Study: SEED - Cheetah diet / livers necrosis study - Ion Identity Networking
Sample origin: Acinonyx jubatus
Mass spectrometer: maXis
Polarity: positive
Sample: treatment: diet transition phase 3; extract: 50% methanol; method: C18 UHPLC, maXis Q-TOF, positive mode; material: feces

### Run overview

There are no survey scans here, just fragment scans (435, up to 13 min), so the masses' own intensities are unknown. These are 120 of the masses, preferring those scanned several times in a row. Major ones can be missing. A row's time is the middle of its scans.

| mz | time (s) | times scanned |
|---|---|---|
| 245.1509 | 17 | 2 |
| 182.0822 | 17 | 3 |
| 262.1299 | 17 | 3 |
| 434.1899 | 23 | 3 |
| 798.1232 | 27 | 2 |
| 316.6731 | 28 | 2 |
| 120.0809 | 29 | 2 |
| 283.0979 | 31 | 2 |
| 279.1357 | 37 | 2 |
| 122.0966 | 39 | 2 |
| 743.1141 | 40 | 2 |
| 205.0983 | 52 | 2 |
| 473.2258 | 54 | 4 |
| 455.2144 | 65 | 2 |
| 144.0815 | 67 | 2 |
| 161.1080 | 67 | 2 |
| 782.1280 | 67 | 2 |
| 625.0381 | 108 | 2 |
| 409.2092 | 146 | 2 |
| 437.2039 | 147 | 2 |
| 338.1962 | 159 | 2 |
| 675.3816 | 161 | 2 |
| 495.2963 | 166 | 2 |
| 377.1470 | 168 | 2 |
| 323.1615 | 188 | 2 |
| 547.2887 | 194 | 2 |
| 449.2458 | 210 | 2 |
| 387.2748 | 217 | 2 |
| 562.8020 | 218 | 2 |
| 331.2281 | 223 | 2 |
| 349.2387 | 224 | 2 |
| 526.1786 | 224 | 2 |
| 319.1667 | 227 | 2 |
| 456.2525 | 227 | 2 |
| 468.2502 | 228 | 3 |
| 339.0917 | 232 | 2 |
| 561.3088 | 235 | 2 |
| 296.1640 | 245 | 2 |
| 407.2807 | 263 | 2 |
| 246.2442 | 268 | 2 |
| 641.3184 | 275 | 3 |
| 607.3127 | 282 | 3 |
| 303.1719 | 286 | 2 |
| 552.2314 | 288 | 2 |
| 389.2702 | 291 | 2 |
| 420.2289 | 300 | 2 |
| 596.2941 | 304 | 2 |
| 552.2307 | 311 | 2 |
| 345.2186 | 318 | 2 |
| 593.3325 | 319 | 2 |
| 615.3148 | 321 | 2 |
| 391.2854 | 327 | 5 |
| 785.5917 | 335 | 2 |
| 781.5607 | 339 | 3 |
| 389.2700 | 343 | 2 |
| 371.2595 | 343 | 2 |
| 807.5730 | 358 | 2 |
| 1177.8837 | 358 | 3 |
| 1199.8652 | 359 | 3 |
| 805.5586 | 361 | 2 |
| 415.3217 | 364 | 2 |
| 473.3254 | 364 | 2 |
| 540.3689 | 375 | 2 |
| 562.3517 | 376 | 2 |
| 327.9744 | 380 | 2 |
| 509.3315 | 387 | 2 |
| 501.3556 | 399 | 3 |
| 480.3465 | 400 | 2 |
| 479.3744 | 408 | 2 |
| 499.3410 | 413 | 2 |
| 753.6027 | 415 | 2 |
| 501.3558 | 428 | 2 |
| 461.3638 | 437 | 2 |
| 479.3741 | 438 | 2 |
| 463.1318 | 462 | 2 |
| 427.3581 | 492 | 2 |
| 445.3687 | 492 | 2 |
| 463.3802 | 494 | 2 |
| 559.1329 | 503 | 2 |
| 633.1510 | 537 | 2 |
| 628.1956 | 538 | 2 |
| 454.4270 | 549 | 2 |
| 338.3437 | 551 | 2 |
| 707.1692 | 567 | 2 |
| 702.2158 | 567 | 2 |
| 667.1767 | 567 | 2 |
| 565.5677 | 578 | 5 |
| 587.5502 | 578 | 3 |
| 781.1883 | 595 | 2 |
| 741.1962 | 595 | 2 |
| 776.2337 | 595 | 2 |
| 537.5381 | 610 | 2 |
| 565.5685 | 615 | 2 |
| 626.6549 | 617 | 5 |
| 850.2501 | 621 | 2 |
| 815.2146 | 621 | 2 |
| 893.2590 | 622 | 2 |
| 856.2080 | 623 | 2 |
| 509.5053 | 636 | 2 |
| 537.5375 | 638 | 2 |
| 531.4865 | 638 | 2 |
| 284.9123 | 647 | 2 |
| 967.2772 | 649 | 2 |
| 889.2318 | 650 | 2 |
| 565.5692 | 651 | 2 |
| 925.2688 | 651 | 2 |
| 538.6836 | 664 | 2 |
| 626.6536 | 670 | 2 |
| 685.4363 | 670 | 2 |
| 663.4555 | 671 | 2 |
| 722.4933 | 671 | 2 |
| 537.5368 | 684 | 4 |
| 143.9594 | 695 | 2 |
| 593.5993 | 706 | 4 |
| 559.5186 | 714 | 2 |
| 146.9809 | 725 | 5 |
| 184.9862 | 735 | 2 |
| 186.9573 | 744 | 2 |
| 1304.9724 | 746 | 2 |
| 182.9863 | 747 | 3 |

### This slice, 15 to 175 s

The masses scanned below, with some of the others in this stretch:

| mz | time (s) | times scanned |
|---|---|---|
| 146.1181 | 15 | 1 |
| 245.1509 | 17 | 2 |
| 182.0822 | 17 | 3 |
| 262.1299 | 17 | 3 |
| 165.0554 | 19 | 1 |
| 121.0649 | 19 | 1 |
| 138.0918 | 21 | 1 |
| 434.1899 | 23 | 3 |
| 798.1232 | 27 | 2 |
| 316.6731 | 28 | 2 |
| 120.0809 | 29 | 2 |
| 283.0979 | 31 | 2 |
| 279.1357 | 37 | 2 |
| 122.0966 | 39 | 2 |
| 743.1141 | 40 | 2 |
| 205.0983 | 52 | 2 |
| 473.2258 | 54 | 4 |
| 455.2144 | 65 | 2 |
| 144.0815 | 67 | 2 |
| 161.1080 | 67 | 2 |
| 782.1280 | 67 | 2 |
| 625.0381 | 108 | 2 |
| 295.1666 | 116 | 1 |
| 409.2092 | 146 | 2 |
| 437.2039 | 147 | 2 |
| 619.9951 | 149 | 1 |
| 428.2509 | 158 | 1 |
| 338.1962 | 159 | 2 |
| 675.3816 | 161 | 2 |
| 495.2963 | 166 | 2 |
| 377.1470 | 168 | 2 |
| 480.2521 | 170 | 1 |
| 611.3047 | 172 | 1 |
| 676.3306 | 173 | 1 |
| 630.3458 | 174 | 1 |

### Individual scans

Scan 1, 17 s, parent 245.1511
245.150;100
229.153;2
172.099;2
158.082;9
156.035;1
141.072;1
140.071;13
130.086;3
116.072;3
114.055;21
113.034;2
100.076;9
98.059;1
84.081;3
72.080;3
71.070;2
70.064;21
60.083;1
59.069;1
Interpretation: Likely formula C11H21N2O4 ([M]+, ion C11H21N2O4+). (p = 0.91). Class: Carboxylic acids and derivatives.
Structure candidates for C11H21N2O4 [M]+, most likely first: C[N+](C)(C)C(CO)C(=O)N1CCCC1C(=O)O (in silico) 18%; something else 82%
Fragment ions: m/z 70.064 C4H8N+; m/z 72.080 C4H10N+; m/z 84.081 C5H10N+; m/z 98.059 C5H8NO+; m/z 100.076 C5H10NO+; m/z 113.034 C4H5N2O2+; m/z 114.055 C5H8NO2+; m/z 116.072 C5H10NO2+; m/z 130.086 C6H12NO2+; m/z 140.071 C7H10NO2+; m/z 158.082 C7H12NO3+ (C4H9NO lost); m/z 245.150 C11H21N2O4+ (precursor)

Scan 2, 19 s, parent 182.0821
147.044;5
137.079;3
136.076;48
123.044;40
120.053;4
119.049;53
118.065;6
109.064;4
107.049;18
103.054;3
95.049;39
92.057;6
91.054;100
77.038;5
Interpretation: [M+H]+, C9H11NO3, NC(Cc1ccc(O)cc1)C(=O)O, Tyrosine [level 2]. Class: Organic acids and derivatives > Carboxylic acids and derivatives.
Fragment ions: m/z 77.038 C6H5+ phenyl; m/z 91.054 C7H7+ benzyl/tropylium; m/z 95.049 C6H7O+ (C3H5NO2 lost); m/z 103.054 C8H7+ (CH5NO3 lost); m/z 107.049 C7H7O+ hydroxybenzyl; m/z 109.064 C7H9O+ (C2H3NO2 lost); m/z 118.065 C8H8N+ (CH2O2 + H2O lost); m/z 119.049 C8H7O+ (CH5NO2 lost); m/z 123.044 C7H7O2+ (C2H5NO lost); m/z 136.076 C8H10NO+ tyrosine immonium; m/z 147.044 C9H7O2+ (H2O + NH3 lost)

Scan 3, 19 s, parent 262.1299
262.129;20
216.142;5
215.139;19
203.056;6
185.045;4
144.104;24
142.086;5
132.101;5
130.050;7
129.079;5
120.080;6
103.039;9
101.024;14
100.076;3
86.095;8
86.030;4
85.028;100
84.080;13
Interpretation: CAR 4:1;O2, C11H19NO6, [M+H]+; acylcarnitine by its class-specific fragments. The places of the oxygens and of any double bond are not determined.
Fragment ions: m/z 84.080 C5H10N+; m/z 85.028 C4H5O2+; m/z 101.024 C4H5O3+; m/z 103.039 C4H7O3+; m/z 130.050 C5H8NO3+; m/z 132.101 C6H14NO2+; m/z 142.086 C7H12NO2+; m/z 203.056 C8H11O6+ (C3H9N lost); m/z 262.129 C11H20NO6+ (precursor)

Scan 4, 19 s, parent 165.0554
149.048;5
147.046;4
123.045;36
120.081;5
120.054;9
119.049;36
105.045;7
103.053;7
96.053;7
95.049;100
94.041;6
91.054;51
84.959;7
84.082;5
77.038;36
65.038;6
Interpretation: Composition C9H9O3+; not identified further. (p = 1.00).
Fragment ions: m/z 65.038 C5H5+; m/z 77.038 C6H5+ (C3H4O3 lost); m/z 91.054 C7H7+ (C2H2O3 lost); m/z 95.049 C6H7O+ (C3H2O2 lost); m/z 119.049 C8H7O+ (CH2O2 lost); m/z 123.045 C7H7O2+ (C2H2O lost); m/z 147.046 C9H7O2+ (H2O lost)

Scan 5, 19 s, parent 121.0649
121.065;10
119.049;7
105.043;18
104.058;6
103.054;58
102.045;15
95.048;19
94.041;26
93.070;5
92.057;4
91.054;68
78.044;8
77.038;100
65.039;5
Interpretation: Composition C8H9O+; not identified further. (p = 1.00).
Fragment ions: m/z 65.039 C5H5+ (C3H4O lost); m/z 77.038 C6H5+ (C2H4O lost); m/z 91.054 C7H7+ (CH2O lost); m/z 93.070 C7H9+ (CO lost); m/z 94.041 C6H6O+•; m/z 95.048 C6H7O+ (C2H2 lost); m/z 103.054 C8H7+ (H2O lost); m/z 121.065 C8H9O+ (precursor)

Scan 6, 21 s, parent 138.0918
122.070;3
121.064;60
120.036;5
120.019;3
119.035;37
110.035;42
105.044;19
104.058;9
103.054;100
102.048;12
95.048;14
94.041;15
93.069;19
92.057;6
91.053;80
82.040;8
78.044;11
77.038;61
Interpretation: Level 3: C8H11NO | [M+H]+ | Tyramine or isomer | NCCc1ccc(O)cc1. Compound class: Benzene and substituted derivatives.
Fragment ions: m/z 77.038 C6H5+ (C2H7NO lost); m/z 91.053 C7H7+ (CH5NO lost); m/z 93.069 C7H9+ (CH3NO lost); m/z 95.048 C6H7O+ (C2H5N lost); m/z 103.054 C8H7+ (H2O + NH3 lost); m/z 121.064 C8H9O+ (NH3 lost)

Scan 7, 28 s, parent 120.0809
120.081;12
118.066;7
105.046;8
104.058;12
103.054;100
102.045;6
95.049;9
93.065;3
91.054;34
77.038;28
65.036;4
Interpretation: Composition C8H10N+; not identified further. (p = 1.00).
Fragment ions: m/z 77.038 C6H5+ (C2H5N lost); m/z 91.054 C7H7+ (CH3N lost); m/z 103.054 C8H7+ (NH3 lost); m/z 120.081 C8H10N+ (precursor)

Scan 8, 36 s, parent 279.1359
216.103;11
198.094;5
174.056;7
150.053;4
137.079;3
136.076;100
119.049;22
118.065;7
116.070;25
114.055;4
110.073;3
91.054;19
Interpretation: [M+H]+ of C14H18N2O4: tyrosyl-proline, NC(Cc1ccc(O)cc1)C(=O)N1CCCC1C(=O)O, or an isomer much like it. (p = 0.94). Class: Carboxylic acids and derivatives.
Fragment ions: m/z 91.054 C7H7+; m/z 116.070 C5H10NO2+; m/z 118.065 C8H8N+; m/z 119.049 C8H7O+; m/z 136.076 C8H10NO+; m/z 174.056 C10H8NO2+; m/z 216.103 C13H14NO2+ (CH5NO2 lost)

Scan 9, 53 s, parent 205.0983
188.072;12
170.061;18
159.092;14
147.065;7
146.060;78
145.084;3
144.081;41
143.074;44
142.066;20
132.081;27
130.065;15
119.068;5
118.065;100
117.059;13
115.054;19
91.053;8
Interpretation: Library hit: Tryptophan; C11H12N2O2; [M+H]+; NC(Cc1c[nH]c2ccccc12)C(=O)O. Isomers are not excluded. (Organoheterocyclic compounds > Indoles and derivatives).
Fragment ions: m/z 91.053 C7H7+; m/z 115.054 C9H7+ (C2H6N2O2 lost); m/z 117.059 C8H7N+•; m/z 118.065 C8H8N+ (C3H5NO2 lost); m/z 130.065 C9H8N+ indolylmethyl (quinolinium); m/z 132.081 C9H10N+ (C2H3NO2 lost); m/z 142.066 C10H8N+ (CH5NO2 lost); m/z 143.074 C10H9N+•; m/z 144.081 C10H10N+ (CH3NO2 lost); m/z 146.060 C9H8NO+ (C2H5NO lost); m/z 159.092 C10H11N2+ tryptophan immonium; m/z 170.061 C11H8NO+ (H2O + NH3 lost); m/z 188.072 C11H10NO2+ (NH3 lost)

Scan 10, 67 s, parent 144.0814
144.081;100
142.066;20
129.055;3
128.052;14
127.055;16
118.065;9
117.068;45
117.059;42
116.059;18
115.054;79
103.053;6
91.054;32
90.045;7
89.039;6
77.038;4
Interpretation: Composition C10H10N+; not identified further. (p = 1.00). Class: Indoles and derivatives.
Fragment ions: m/z 77.038 C6H5+ (C4H5N lost); m/z 89.039 C7H5+ (C3H5N lost); m/z 91.054 C7H7+ (C3H3N lost); m/z 103.053 C8H7+ (C2H3N lost); m/z 115.054 C9H7+ (CH3N lost); m/z 117.059 C8H7N+•; m/z 118.065 C8H8N+ (C2H2 lost); m/z 127.055 C10H7+ (NH3 lost); m/z 144.081 C10H10N+ (precursor)

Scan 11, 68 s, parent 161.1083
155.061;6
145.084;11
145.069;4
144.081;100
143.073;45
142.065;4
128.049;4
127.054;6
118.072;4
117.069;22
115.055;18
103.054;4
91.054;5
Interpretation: Likely Tryptamine, NCCc1c[nH]c2ccccc12 (C10H12N2, [M+H]+). (p = 0.83). Class: Indoles and derivatives.
Structure candidates for C10H12N2 [M+H]+, most likely first: Tryptamine, NCCc1c[nH]c2ccccc12 83%; something else 17%
Fragment ions: m/z 91.054 C7H7+ (C3H6N2 lost); m/z 103.054 C8H7+ (C2H6N2 lost); m/z 115.055 C9H7+ (CH6N2 lost); m/z 143.073 C10H9N+•; m/z 144.081 C10H10N+ (NH3 lost)

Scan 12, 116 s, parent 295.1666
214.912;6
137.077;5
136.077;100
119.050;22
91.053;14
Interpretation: [M+H]+ of C15H22N2O4: H-Tyr-Leu-OH, CC(C)CC(NC(=O)C(N)Cc1ccc(O)cc1)C(=O)O, or an isomer much like it. (p = 0.95). Class: Carboxylic acids and derivatives.
Structure candidates for C15H22N2O4 [M+H]+, most likely first: H-Tyr-Leu-OH, CC(C)CC(NC(=O)C(N)Cc1ccc(O)cc1)C(=O)O 41%; H-Tyr-Ile-OH, CCC(C)C(NC(=O)C(N)Cc1ccc(O)cc1)C(=O)O 9%; something else 50%
Fragment ions: m/z 119.050 C8H7O+; m/z 136.077 C8H10NO+

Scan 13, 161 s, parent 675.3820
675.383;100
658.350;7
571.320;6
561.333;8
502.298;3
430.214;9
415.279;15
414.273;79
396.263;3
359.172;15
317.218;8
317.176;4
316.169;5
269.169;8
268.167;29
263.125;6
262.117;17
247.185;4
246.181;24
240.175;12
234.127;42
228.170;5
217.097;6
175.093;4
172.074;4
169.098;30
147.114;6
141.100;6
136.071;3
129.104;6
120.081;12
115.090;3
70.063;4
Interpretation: Likely formula C32H50N8O8 ([M+H]+, ion C32H51N8O8+). (p = 0.96). Class: Carboxylic acids and derivatives.
Structure candidates for C32H50N8O8 [M+H]+, most likely first: CC(NC(=O)C1CCCN1C(=O)C(Cc1ccccc1)NC(=O)C(N)CC(N)=O)C(=O)NC(C(=O)NC(CCCCN)C(=O)O)C(C)C (in silico) 22%; something else 78%
Fragment ions: m/z 120.081 C8H10N+; m/z 136.071 C3H10N3O3+; m/z 147.114 C6H15N2O2+; m/z 169.098 C8H13N2O2+; m/z 217.097 C12H13N2O2+; m/z 234.127 C17H16N+; m/z 240.175 C17H22N+; m/z 246.181 C11H24N3O3+; m/z 268.167 C13H22N3O3+; m/z 414.273 C19H36N5O5+; m/z 430.214 C23H30N2O6+•; m/z 502.298 C21H40N7O7+; m/z 571.320 C24H43N8O8+; m/z 675.383 C32H51N8O8+ (precursor)

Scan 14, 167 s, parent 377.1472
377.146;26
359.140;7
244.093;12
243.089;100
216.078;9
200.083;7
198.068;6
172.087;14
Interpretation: [M+H]+, C17H20N4O6, Cc1cc2nc3c(=O)[nH]c(=O)nc-3n(CC(O)C(O)C(O)CO)c2cc1C, Riboflavin [level 2]. (Organoheterocyclic compounds > Pteridines and derivatives).
Fragment ions: m/z 172.087 C10H10N3+; m/z 200.083 C11H10N3O+; m/z 243.089 C12H11N4O2+; m/z 377.146 C17H21N4O6+ (precursor)

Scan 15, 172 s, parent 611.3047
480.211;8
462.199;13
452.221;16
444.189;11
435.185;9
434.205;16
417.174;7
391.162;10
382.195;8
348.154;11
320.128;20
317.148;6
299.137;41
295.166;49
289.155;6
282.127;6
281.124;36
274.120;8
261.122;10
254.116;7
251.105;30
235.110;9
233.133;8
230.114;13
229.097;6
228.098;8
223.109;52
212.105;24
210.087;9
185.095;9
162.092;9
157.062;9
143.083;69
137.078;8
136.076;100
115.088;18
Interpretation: Likely formula C27H42N6O10 ([M+H]+, ion C27H43N6O10+). (p = 0.93). Class: Polypeptides.
Structure candidates for C27H42N6O10 [M+H]+, most likely first: CC(C)CC(NC(=O)C(Cc1ccc(O)cc1)NC(=O)C(CO)NC(=O)C(CO)NC(=O)C(C)NC(=O)C(C)N)C(=O)O (in silico) 10%; CCC(C)C(NC(=O)C(Cc1ccc(O)cc1)NC(=O)C(CO)NC(=O)C(CO)NC(=O)C(C)NC(=O)C(C)N)C(=O)O (in silico) 5%; something else 85%
Fragment ions: m/z 115.088 C5H11N2O+; m/z 136.076 C8H10NO+; m/z 143.083 C6H11N2O2+; m/z 157.062 C6H9N2O3+; m/z 162.092 C10H12NO+; m/z 210.087 C9H12N3O3+; m/z 223.109 C11H15N2O3+; m/z 228.098 C9H14N3O4+; m/z 229.097 C13H13N2O2+; m/z 230.114 C9H16N3O4+; m/z 233.133 C18H17+; m/z 235.110 C12H15N2O3+; m/z 274.120 C14H16N3O3+; m/z 289.155 C16H21N2O3+; m/z 317.148 C12H21N4O6+; m/z 382.195 C13H28N5O8+; m/z 435.185 C15H27N6O9+; m/z 444.189 C20H30NO10+; m/z 452.221 C25H30N3O5+; m/z 462.199 C21H28N5O7+

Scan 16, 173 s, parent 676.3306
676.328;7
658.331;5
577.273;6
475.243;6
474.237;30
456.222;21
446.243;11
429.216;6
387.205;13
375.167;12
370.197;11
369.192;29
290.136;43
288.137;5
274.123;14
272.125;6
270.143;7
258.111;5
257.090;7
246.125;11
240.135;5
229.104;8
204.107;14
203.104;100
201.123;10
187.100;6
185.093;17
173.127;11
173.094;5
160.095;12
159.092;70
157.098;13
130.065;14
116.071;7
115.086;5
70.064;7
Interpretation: Likely formula C31H45N7O10 ([M+H]+, ion C31H46N7O10+). (p = 0.98). Class: Polypeptides.
Structure candidates for C31H45N7O10 [M+H]+, most likely first: CC(C)C(N)C(=O)NC(C(=O)NC(Cc1c[nH]c2ccccc12)C(=O)NC(CO)C(=O)N1CCCC1C(=O)NC(CO)C(=O)O)C(C)O (in silico) 19%; something else 81%
Fragment ions: m/z 116.071 C5H10NO2+; m/z 130.065 C9H8N+; m/z 157.098 C7H13N2O2+; m/z 159.092 C10H11N2+; m/z 185.093 C8H13N2O3+; m/z 240.135 C11H18N3O3+; m/z 246.125 C13H16N3O2+; m/z 257.090 C9H13N4O5+; m/z 274.123 C19H16NO+; m/z 676.328 C31H46N7O10+ (precursor)

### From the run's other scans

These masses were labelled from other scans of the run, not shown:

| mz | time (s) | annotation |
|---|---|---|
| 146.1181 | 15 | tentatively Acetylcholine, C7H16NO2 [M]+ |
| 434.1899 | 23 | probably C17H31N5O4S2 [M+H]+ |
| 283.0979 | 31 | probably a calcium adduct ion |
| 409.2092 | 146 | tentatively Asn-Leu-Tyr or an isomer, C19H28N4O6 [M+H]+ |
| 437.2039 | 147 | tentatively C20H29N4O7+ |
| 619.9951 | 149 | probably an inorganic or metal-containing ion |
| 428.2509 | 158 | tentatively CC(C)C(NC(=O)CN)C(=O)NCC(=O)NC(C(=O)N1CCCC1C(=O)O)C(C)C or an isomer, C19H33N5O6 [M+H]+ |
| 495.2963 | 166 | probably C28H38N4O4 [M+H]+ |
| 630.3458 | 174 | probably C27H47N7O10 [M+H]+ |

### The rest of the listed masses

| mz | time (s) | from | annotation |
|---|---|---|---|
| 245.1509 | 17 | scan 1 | probably C11H21N2O4 [M]+ |
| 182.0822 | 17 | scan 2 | putatively Tyrosine, C9H11NO3 [M+H]+ |
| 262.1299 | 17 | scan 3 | CAR 4:1;O2, C11H19NO6 [M+H]+ |
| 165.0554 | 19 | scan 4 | C9H9O3+ |
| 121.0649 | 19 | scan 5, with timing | probably [M+H-NH3]+ of the molecule that gives 138.0918 (tentatively Tyramine or an isomer) |
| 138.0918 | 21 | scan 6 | tentatively Tyramine or an isomer, C8H11NO [M+H]+ |
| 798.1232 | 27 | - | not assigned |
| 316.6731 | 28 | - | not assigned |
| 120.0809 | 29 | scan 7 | C8H10N+ |
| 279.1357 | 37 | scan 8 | tyrosyl-proline or an isomer, C14H18N2O4 [M+H]+ |
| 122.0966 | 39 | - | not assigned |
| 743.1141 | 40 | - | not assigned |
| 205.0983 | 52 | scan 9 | putatively Tryptophan, C11H12N2O2 [M+H]+ |
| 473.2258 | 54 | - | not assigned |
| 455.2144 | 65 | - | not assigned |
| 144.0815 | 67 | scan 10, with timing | probably [M+H-NH3]+ of the molecule that gives 161.1080 (likely Tryptamine) |
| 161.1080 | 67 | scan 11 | likely Tryptamine, C10H12N2 [M+H]+ |
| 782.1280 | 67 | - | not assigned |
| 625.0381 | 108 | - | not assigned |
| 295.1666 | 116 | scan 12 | H-Tyr-Leu-OH or an isomer, C15H22N2O4 [M+H]+ |
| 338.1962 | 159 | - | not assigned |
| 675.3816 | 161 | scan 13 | probably C32H50N8O8 [M+H]+ |
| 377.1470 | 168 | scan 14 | putatively Riboflavin, C17H20N4O6 [M+H]+ |
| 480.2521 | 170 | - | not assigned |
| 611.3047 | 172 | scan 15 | probably C27H42N6O10 [M+H]+ |
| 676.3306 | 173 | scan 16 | probably C31H45N7O10 [M+H]+ |

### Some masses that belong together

- At 21 s, 2 masses probably come from one molecule, tentatively Tyramine or an isomer (C8H11NO): 138.0918 [M+H]+ and 121.0649 [M+H-NH3]+.
- At 67 s, 2 masses probably come from one molecule, likely Tryptamine (C10H12N2): 161.1080 [M+H]+ and 144.0815 [M+H-NH3]+.